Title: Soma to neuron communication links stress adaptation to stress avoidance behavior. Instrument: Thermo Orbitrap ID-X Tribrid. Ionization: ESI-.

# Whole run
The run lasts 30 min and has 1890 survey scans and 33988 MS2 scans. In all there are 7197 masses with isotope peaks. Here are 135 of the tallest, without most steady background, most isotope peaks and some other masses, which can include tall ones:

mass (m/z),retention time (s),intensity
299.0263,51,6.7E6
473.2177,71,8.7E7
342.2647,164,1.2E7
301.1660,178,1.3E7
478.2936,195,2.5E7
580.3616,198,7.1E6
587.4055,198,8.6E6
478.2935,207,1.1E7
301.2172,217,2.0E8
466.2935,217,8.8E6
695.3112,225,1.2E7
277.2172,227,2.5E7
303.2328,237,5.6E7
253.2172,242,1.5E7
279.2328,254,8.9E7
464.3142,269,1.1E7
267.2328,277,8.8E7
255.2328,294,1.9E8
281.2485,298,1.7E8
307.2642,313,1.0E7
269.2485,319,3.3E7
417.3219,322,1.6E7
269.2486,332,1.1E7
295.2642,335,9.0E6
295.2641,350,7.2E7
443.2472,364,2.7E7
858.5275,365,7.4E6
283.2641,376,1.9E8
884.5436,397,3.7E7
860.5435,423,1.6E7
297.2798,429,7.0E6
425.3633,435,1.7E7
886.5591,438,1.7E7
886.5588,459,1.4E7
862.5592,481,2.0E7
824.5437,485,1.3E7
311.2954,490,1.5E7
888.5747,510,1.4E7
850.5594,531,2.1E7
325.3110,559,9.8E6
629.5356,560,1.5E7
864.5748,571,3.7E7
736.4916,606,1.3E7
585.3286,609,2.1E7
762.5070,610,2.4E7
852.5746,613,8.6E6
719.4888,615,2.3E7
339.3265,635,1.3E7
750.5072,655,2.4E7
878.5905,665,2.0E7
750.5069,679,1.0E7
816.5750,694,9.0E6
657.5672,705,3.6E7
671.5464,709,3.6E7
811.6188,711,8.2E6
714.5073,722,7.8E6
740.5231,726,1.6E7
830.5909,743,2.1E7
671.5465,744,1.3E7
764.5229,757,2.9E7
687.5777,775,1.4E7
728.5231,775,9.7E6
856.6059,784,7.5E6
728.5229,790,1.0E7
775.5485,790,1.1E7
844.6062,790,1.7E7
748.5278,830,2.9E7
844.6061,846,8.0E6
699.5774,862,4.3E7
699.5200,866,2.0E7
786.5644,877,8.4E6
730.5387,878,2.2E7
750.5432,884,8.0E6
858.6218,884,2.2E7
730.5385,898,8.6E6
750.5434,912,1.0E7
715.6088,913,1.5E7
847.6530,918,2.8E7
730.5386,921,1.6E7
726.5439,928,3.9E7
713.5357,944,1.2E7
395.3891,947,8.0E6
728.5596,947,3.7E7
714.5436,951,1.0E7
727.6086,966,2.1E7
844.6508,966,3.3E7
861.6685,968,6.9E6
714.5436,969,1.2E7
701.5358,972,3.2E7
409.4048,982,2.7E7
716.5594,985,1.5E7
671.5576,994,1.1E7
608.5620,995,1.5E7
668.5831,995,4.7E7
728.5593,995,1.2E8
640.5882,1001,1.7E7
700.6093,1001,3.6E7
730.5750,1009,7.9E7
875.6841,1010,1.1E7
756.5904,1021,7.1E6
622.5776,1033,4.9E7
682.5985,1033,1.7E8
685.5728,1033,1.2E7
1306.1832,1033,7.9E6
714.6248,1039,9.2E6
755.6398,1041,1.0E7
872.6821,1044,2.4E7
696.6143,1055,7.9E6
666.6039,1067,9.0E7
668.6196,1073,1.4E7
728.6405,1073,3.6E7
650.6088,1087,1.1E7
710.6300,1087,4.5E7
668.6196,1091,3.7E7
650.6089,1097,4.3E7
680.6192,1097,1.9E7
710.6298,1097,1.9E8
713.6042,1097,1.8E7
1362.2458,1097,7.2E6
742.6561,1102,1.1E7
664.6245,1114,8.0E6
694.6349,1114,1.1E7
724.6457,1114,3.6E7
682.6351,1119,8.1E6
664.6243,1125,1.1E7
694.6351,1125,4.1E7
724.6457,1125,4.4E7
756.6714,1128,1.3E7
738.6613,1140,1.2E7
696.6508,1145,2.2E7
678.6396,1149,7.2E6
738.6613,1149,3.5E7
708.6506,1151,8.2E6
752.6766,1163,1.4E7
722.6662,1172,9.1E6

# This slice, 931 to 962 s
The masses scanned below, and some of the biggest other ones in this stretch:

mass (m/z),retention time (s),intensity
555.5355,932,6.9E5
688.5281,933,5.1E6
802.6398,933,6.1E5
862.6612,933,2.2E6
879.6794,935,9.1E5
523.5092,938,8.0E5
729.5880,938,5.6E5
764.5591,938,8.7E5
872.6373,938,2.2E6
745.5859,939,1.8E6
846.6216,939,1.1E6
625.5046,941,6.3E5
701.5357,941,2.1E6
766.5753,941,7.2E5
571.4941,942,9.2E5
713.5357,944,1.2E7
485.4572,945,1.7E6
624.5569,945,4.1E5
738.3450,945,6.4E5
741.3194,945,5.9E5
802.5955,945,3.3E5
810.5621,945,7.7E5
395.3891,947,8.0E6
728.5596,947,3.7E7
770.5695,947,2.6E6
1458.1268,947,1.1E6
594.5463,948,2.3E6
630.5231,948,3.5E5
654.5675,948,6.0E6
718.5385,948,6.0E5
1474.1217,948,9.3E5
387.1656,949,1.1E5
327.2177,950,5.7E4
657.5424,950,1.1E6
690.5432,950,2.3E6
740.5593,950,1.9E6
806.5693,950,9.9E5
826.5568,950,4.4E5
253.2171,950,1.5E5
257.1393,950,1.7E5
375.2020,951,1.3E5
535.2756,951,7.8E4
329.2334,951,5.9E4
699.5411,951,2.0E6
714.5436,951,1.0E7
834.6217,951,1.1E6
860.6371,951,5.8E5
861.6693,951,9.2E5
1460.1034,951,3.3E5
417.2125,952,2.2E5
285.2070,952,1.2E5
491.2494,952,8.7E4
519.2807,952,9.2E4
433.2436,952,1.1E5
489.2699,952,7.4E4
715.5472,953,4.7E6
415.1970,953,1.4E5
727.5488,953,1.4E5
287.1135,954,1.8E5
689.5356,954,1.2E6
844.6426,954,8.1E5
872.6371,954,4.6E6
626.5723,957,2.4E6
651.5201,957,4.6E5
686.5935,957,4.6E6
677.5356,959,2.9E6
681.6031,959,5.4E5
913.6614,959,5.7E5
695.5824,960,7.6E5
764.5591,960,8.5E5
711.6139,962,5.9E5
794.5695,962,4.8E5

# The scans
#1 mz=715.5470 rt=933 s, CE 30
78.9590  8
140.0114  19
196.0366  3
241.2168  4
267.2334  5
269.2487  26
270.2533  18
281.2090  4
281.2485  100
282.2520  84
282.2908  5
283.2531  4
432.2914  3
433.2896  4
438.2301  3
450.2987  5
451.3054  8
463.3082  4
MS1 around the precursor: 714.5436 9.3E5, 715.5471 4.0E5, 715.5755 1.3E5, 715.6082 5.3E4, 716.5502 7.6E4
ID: Best ion formula, uncertain: C40H77NO7P-.

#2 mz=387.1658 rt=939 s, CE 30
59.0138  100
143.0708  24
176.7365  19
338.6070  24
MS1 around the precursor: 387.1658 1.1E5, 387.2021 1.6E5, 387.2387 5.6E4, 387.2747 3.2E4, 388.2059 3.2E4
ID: Best ion formula, uncertain: C18H27O9-. The spectrum may be mixed.
Peak formulas, by exact mass:
- 59.0138 C2H3O2-
- 143.0708 C7H11O3-

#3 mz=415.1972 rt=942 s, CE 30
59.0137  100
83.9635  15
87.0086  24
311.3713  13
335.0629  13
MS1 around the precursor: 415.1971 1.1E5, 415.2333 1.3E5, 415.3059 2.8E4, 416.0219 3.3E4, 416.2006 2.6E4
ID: Composition C20H31O9-; not identified further. This scan alone may not settle the call. The spectrum may be mixed.
Peak formulas, by exact mass:
- 59.0137 C2H3O2-
- 87.0086 C3H3O3-

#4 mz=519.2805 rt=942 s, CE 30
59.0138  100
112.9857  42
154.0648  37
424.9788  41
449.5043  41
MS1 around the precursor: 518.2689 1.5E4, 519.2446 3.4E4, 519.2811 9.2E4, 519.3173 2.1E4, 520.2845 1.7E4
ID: Best ion formula, uncertain: C25H43O11-. Another ion of the same compound would help confirm this.

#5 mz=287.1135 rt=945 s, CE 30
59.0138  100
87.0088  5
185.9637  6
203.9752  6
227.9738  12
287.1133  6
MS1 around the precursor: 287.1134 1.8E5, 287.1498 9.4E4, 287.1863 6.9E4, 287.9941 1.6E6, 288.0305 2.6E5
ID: Best ion formula, uncertain: C13H19O7-. The spectrum may be mixed.
Peak formulas, by exact mass:
- 59.0138 C2H3O2-
- 87.0088 C3H3O3-
- 287.1133 C13H19O7- precursor

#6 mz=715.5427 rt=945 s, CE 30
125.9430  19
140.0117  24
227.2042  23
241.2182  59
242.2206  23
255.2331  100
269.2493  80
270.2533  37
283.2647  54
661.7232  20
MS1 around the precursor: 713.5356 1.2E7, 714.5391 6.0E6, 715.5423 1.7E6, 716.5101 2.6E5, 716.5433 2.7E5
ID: Best ion formula, uncertain: C44H73O7-. The selected precursor is its M+2 isotope peak.

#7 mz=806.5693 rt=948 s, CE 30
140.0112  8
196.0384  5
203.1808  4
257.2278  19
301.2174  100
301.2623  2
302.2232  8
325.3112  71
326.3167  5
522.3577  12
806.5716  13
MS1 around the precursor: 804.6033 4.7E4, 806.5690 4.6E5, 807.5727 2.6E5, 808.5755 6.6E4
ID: Level 3: PE 20:5_21:0 | C46H82NO8P | [M-H]-.
Peak formulas, by exact mass:
- 140.0112 C2H7NO4P-
- 196.0384 C5H11NO5P-
- 203.1808 C15H23-
- 257.2278 C19H29-
- 301.2174 C20H29O2-
- 325.3112 C21H41O2-
- 522.3577 C26H53NO7P-
- 806.5716 C46H81NO8P- precursor

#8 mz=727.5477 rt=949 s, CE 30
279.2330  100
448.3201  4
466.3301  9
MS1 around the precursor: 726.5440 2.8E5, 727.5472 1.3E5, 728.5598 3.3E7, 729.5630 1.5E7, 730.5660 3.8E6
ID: Tentatively the lipid PE O-36:3 (C41H78NO7P, [M-H]-). The selected precursor is its M+1 isotope peak.

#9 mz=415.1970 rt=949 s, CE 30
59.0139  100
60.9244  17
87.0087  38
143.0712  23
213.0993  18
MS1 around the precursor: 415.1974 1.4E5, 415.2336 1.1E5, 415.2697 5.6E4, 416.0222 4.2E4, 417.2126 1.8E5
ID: Best ion formula, uncertain: C20H31O9-. The spectrum may be mixed.
Peak formulas, by exact mass:
- 59.0139 C2H3O2-
- 87.0087 C3H3O3-
- 143.0712 C7H11O3-

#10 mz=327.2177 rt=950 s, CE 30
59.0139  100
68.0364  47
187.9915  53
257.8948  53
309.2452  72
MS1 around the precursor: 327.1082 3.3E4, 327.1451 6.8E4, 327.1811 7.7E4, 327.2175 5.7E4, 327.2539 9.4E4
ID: Composition C18H31O5-; not identified further. Another ion of the same compound would help confirm this. The spectrum may be mixed.

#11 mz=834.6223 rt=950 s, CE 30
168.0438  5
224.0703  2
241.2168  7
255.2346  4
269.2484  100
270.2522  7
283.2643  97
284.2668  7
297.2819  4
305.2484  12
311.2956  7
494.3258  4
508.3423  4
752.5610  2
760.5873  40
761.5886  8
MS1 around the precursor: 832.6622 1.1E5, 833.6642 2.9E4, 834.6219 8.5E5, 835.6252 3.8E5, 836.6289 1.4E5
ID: PC 17:0_18:0, C43H86NO8P, [M+CH3COO]-; phosphatidylcholine by its class-specific fragments.
Peak formulas, by exact mass:
- 168.0438 C4H11NO4P-
- 241.2168 C15H29O2-
- 269.2484 C17H33O2-
- 283.2643 C18H35O2-
- 305.2484 C20H33O2-
- 311.2956 C20H39O2-
- 494.3258 C24H49NO7P-
- 760.5873 C42H83NO8P- loss of C3H6O2

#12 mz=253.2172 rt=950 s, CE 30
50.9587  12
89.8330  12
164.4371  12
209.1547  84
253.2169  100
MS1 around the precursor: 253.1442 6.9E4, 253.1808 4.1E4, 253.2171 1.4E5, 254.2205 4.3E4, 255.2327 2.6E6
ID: C16H29O2-; most likely C16H30O2 as [M-H]-. No structure assigned. This scan alone may not settle the call. The spectrum may be mixed.
Peak formulas, by exact mass:
- 209.1547 C13H21O2- loss of C3H8
- 253.2169 C16H29O2- precursor

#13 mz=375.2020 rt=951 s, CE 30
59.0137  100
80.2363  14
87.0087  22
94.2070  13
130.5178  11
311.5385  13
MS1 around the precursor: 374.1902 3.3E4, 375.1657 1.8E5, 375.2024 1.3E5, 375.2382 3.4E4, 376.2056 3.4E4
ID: Composition C18H31O8-; not identified further. The spectrum may be mixed.
Peak formulas, by exact mass:
- 59.0137 C2H3O2-
- 87.0087 C3H3O3-

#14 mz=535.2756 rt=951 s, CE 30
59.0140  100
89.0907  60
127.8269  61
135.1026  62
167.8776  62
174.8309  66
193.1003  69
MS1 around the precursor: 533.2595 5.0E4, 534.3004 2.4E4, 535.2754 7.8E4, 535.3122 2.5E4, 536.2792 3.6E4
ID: Best ion formula, uncertain: C25H43O12-. Another ion of the same compound would help confirm this. Much of the strong signal is not assigned to this ion.

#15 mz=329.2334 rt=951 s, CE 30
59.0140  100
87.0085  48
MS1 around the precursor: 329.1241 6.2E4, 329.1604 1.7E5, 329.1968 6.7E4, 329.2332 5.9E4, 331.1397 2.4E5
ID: Best ion formula, uncertain: C18H33O5-. The spectrum may be mixed.
Peak formulas, by exact mass:
- 59.0140 C2H3O2-
- 87.0085 C3H3O3-

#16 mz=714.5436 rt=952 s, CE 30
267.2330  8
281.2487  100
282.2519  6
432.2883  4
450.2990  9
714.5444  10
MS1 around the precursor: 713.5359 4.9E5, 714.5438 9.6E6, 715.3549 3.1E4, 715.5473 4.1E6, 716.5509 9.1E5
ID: Composition C40H77NO7P-; not identified further. Class: Glycerophospholipids.
Peak formulas, by exact mass:
- 267.2330 C17H31O2-
- 281.2487 C18H33O2-
- 432.2883 C22H43NO5P-
- 450.2990 C22H45NO6P-
- 714.5444 C40H77NO7P- precursor

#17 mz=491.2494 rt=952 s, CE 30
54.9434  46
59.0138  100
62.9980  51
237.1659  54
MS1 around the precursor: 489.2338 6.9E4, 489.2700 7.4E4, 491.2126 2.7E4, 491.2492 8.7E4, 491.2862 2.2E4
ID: Composition C23H39O11-; not identified further. Another ion of the same compound would help confirm this.

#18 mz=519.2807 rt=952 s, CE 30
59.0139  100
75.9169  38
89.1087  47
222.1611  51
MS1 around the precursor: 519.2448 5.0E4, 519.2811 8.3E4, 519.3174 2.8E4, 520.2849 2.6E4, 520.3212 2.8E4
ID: Best ion formula, uncertain: C25H43O11-. Another ion of the same compound would help confirm this.

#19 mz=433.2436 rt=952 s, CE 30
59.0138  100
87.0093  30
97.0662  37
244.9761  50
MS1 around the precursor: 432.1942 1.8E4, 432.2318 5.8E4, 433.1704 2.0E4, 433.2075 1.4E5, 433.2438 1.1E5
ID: Best ion formula, uncertain: C21H37O9-. The spectrum may be mixed.
Peak formulas, by exact mass:
- 59.0138 C2H3O2-
- 87.0093 C3H3O3-
- 97.0662 C6H9O-

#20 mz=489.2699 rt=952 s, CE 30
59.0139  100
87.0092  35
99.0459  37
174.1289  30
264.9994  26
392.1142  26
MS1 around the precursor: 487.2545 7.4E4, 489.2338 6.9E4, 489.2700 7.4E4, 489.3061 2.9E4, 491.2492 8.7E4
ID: Best ion formula, uncertain: C24H41O10-. Another ion of the same compound would help confirm this. The spectrum may be mixed.
Peak formulas, by exact mass:
- 59.0139 C2H3O2-
- 87.0092 C3H3O3-
- 99.0459 C5H7O2-

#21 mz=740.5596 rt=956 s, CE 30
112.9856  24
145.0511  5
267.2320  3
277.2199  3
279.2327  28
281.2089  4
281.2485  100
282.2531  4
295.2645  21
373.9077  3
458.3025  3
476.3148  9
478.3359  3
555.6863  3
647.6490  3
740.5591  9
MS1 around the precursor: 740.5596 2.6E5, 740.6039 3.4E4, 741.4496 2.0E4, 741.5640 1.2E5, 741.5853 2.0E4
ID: C42H79NO7P-; most likely C42H80NO7P as [M-H]-. No structure assigned.
Peak formulas, by exact mass:
- 145.0511 C6H9O4-
- 279.2327 C18H31O2-
- 281.2485 C18H33O2-
- 295.2645 C19H35O2-
- 476.3148 C24H47NO6P-
- 740.5591 C42H79NO7P- precursor

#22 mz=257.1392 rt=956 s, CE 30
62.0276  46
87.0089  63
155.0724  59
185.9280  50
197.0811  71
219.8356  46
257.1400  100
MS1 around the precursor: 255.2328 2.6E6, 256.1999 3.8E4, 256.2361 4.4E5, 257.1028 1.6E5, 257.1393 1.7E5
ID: Composition C13H21O5-; not identified further. This scan alone may not settle the call. The spectrum may be mixed.

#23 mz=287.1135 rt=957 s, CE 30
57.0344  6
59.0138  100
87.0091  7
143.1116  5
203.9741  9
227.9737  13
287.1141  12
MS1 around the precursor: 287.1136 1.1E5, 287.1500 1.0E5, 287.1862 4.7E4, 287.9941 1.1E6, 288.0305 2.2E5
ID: Best ion formula, uncertain: C13H19O7-. The spectrum may be mixed.
Peak formulas, by exact mass:
- 57.0344 C3H5O-
- 59.0138 C2H3O2-
- 87.0091 C3H3O3-
- 287.1141 C13H19O7- precursor

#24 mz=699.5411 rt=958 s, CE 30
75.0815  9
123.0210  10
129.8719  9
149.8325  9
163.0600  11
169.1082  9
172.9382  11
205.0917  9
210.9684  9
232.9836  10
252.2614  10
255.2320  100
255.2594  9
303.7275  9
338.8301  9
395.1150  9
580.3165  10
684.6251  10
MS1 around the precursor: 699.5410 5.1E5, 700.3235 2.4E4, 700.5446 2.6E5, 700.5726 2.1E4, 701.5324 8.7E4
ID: Best ion formula, uncertain: C40H75O9-. This scan alone may not settle the call.
Peak formulas, by exact mass:
- 75.0815 C4H11O-
- 255.2320 C16H31O2-

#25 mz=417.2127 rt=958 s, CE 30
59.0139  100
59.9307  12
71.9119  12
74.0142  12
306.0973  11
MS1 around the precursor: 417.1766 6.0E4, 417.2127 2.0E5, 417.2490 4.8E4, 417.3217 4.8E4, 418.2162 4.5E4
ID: Composition C20H33O9-; not identified further. This scan alone may not settle the call.
Peak formulas, by exact mass:
- 59.0139 C2H3O2-

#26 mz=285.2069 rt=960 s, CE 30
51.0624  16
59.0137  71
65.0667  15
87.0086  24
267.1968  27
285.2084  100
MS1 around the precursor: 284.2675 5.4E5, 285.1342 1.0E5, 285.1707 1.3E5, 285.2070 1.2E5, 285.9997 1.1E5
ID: C16H29O4-; most likely C16H30O4 as [M-H]-. No structure assigned. The spectrum may be mixed.
Peak formulas, by exact mass:
- 59.0137 C2H3O2-
- 87.0086 C3H3O3-
- 267.1968 C16H27O3- loss of H2O
- 285.2084 C16H29O4- precursor

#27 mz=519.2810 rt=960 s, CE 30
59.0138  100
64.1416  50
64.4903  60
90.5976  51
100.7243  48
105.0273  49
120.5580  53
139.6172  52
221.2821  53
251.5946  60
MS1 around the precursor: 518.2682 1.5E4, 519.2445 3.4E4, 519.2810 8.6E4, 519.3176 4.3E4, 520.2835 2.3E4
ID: Best ion formula, uncertain: C25H43O11-. Another ion of the same compound would help confirm this. Much of the strong signal is not assigned to this ion. The spectrum may be mixed.

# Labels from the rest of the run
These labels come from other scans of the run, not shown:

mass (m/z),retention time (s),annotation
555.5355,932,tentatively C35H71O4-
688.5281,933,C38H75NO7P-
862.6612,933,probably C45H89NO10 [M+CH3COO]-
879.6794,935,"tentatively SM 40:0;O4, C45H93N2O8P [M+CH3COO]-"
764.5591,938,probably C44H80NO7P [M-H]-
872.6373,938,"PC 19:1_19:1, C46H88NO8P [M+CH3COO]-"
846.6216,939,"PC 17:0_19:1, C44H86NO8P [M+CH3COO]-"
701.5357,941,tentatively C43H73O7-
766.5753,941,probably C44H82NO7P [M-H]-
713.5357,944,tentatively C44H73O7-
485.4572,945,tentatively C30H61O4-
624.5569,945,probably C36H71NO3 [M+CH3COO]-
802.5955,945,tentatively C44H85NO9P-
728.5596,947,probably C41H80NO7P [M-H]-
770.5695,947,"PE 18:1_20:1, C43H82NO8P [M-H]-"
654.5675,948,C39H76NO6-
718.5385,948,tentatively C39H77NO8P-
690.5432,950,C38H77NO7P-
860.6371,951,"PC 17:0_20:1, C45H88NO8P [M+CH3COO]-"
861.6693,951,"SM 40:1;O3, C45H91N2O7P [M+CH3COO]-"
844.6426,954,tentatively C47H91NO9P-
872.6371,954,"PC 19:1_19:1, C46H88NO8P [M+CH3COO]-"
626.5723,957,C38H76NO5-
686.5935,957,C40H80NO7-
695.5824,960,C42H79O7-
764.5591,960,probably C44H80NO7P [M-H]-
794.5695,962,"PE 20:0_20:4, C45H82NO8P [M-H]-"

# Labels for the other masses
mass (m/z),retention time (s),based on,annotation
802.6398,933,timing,probably [M-H]- of the molecule that gives 862.6612 (C45H89NO10)
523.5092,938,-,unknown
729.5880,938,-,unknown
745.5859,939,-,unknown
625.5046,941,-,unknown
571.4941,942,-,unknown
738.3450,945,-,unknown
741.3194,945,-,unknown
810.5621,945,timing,probably [M-H+CH3COONa]- of the molecule that gives 728.5596 (C41H80NO7P)
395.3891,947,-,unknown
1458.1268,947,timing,probably [2M-H]- of the molecule that gives 728.5596 (C41H80NO7P)
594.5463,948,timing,probably [M-H]- of the molecule that gives 654.5675 (C37H73NO4)
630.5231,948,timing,probably [M+Cl]- of the molecule that gives 654.5675 (C37H73NO4)
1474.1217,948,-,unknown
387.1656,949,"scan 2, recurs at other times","tentatively C18H27O9- (the spectrum may be mixed) (perhaps background, or a peak's tail)"
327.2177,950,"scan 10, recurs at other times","probably C18H31O5- (the spectrum may be mixed) (perhaps background, or a peak's tail)"
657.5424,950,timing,probably [M+NO3]- of the molecule that gives 654.5675 (C37H73NO4)
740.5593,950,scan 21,probably C42H80NO7P [M-H]-
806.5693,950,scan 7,"PE 20:5_21:0, C46H82NO8P [M-H]-"
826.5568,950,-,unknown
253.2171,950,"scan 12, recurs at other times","probably C16H30O2 [M-H]- (the spectrum may be mixed) (perhaps background, or a peak's tail)"
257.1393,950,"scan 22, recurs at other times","probably C13H21O5- (the spectrum may be mixed) (perhaps background, or a peak's tail)"
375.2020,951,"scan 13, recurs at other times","C18H31O8- (the spectrum may be mixed) (perhaps background, or a peak's tail)"
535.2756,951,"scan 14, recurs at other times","tentatively C25H43O12- (the spectrum may be mixed) (perhaps background, or a peak's tail)"
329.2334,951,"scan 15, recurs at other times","tentatively C18H33O5- (the spectrum may be mixed) (perhaps background, or a peak's tail)"
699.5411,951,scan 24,tentatively C40H75O9-
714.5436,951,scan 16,C40H77NO7P-
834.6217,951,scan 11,"PC 17:0_18:0, C43H86NO8P [M+CH3COO]-"
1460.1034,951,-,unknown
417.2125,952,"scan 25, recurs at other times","probably C20H33O9- (perhaps background, or a peak's tail)"
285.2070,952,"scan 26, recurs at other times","probably C16H30O4 [M-H]- (the spectrum may be mixed) (perhaps background, or a peak's tail)"
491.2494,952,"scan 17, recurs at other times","probably C23H39O11- (perhaps background, or a peak's tail)"
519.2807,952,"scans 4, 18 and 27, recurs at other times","tentatively C25H43O11- (perhaps background, or a peak's tail)"
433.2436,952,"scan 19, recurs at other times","tentatively C21H37O9- (the spectrum may be mixed) (perhaps background, or a peak's tail)"
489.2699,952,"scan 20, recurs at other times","tentatively C24H41O10- (the spectrum may be mixed) (perhaps background, or a peak's tail)"
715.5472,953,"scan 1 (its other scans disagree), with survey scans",probably an isotope peak of 714.5436
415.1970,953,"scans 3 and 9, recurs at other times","probably C20H31O9- (the spectrum may be mixed) (perhaps background, or a peak's tail)"
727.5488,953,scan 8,perhaps an isotope peak of C41H77NO7P-
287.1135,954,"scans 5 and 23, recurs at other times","tentatively C13H19O7- (the spectrum may be mixed) (perhaps background, or a peak's tail)"
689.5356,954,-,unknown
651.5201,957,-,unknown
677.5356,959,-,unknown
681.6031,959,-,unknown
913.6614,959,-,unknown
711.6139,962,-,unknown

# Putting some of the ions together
- At 933 s, 2 masses probably come from one molecule, C45H89NO10: 862.6612 [M+CH3COO]- and 802.6398 [M-H]-.
- At 947 s, 3 masses probably come from one molecule, C41H80NO7P: 728.5596 [M-H]-, 810.5621 [M-H+CH3COONa]- and 1458.1268 [2M-H]-.
- At 948 s, 4 masses probably come from one molecule, C37H73NO4: 654.5675 [M+CH3COO]-, 594.5463 [M-H]-, 630.5231 [M+Cl]- and 657.5424 [M+NO3]-.